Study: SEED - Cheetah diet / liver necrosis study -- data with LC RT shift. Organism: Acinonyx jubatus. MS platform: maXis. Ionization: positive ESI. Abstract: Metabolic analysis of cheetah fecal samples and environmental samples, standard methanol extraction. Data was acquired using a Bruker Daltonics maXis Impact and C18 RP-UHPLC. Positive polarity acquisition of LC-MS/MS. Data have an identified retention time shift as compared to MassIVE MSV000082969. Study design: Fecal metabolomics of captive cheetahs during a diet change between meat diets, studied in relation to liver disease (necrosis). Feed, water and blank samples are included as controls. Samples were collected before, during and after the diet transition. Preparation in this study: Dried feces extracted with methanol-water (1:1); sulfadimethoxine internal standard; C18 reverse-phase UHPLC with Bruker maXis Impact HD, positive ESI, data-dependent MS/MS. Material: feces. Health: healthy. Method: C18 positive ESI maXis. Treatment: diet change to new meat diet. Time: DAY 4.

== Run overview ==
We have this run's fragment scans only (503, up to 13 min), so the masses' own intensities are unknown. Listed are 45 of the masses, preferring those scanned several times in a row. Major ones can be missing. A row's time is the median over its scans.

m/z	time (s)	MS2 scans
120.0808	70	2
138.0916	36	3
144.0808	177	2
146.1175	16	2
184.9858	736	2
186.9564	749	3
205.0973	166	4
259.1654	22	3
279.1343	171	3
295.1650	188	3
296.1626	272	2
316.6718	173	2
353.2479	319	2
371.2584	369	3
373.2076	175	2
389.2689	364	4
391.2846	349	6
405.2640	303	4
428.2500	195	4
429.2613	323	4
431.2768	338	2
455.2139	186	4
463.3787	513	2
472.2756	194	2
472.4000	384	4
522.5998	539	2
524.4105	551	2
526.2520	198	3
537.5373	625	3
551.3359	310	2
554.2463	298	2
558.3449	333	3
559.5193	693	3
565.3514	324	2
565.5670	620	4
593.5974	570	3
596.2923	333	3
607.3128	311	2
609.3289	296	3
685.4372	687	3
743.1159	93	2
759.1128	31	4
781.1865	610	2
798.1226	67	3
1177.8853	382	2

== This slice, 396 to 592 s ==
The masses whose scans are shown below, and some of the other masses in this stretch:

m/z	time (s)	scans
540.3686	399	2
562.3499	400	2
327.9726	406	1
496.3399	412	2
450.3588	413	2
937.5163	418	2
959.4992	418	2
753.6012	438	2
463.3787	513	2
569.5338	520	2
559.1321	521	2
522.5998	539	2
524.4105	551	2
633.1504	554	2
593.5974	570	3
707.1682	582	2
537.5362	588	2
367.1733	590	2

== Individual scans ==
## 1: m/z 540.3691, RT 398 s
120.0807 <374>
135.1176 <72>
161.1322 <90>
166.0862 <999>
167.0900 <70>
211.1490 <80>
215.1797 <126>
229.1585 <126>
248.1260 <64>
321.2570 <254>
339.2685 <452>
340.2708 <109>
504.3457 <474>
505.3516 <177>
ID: [M+H]+ of C33H49NO5, probably Phe-DCA, CC(CCC(=O)NC(Cc1ccccc1)C(=O)O)C1CCC2C3CCC4CC(O)CCC4(C)C3CC(O)C12C.
Chance of each structure for C33H49NO5 [M+H]+: Phe-DCA, CC(CCC(=O)NC(Cc1ccccc1)C(=O)O)C1CCC2C3CCC4CC(O)CCC4(C)C3CC(O)C12C: 73% | Phenylalanine conjugated chenodeoxycholic acid, CC(CCC(=O)NC(Cc1ccccc1)C(=O)O)C1CCC2C3C(O)CC4CC(O)CCC4(C)C3CCC12C: 4% | other: 23%
Peak assignments: 339.2685: C24H35O+ | 321.2570: C24H33+ | 229.1585: C16H21O+ | 215.1797: C16H23+ | 211.1490: C16H19+ | 166.0862: C9H12NO2+ (piece *NC(Cc1ccccc1)C(=O)O) | 161.1322: C12H17+ | 135.1176: C10H15+ | 120.0807: C8H10N+ phenylalanine immonium

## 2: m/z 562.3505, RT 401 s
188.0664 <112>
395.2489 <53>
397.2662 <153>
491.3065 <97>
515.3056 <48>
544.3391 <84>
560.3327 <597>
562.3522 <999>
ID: Appears at about the same time as scan 1, and together they fit one molecule, C33H49NO5, as [M+H]+ there and [M+Na]+ here. That would make the ion C33H49NNaO5+.

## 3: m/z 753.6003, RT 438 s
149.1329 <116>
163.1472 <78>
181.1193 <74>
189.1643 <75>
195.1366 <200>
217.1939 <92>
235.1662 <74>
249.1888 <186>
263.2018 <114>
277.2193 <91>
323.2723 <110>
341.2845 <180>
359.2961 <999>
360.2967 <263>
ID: Tentative composition C48H81O6+. This ion alone may not settle the call.

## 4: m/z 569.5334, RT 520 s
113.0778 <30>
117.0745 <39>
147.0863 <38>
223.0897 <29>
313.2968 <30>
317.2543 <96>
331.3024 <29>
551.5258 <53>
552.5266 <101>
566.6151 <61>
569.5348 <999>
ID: Reads as inorganic or metal-containing ion.

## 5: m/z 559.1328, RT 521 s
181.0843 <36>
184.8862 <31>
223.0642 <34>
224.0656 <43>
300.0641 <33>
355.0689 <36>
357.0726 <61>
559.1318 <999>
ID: Reads as siloxane background ion. A better scan would help confirm this.

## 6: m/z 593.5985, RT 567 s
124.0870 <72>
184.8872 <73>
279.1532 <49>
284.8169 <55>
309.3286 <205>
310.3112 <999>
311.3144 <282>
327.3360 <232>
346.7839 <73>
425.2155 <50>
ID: Tentative composition C38H77N2O2+. This spectrum alone may not be enough to confirm it.
Chance of each structure for C38H76N2O2 [M+H]+: CCCCCCCCCCCCCCCCCC(=O)NCCNC(=O)CCCCCCCCCCCCCCCCC: 45% | N-(2-aminoethyl)-N-octadecanoyloctadecanamide, CCCCCCCCCCCCCCCCCC(=O)N(CCN)C(=O)CCCCCCCCCCCCCCCCC: 3% | other: 52%
Peak assignments: 310.3112: C20H40NO+

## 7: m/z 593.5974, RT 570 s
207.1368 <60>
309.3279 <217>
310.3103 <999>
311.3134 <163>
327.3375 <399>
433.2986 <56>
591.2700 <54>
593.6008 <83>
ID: Likely CCCCCCCCCCCCCCCCCC(=O)NCCNC(=O)CCCCCCCCCCCCCCCCC or a close isomer (C38H76N2O2, [M+H]+). Likely class: Fatty Acyls.
Peak assignments: 593.6008: precursor | 327.3375: C20H43N2O+ | 310.3103: C20H40NO+ | 309.3279: C20H41N2+

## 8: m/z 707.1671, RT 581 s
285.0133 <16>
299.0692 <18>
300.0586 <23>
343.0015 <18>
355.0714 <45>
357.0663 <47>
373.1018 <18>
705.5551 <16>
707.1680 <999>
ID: Reads as siloxane background ion. A better scan would help confirm this.

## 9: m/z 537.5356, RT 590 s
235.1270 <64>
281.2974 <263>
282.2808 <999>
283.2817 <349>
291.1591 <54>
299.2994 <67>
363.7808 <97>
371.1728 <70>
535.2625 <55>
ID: Composition C34H69N2O2+; not identified further. A better scan would help confirm this.

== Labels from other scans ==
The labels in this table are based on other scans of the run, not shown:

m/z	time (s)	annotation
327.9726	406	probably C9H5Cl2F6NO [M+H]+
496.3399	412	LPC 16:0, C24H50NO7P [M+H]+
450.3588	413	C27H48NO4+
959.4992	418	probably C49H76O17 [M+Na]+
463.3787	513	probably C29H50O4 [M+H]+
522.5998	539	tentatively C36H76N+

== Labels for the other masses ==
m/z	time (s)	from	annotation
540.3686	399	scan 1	likely Phe-DCA, C33H49NO5 [M+H]+
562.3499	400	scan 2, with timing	probably [M+Na]+ of the molecule that gives 540.3686 (likely Phe-DCA)
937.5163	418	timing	probably [M+H]+ of the molecule that gives 959.4992 (C49H76O17)
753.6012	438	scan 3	tentatively C48H81O6+
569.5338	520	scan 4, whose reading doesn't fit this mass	not assigned
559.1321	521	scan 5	probably a siloxane background ion
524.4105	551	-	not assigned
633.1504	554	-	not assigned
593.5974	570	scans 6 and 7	likely CCCCCCCCCCCCCCCCCC(=O)NCCNC(=O)CCCCCCCCCCCCCCCCC or an isomer, C38H76N2O2 [M+H]+, usually a lab contaminant
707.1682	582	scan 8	probably a siloxane background ion
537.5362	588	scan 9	probably C34H69N2O2+
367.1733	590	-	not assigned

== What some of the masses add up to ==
- At 399 s, 2 masses probably come from one molecule, likely Phe-DCA (C33H49NO5): 540.3686 [M+H]+ and 562.3499 [M+Na]+.
- At 418 s, 2 masses probably come from one molecule, C49H76O17: 959.4992 [M+Na]+ and 937.5163 [M+H]+.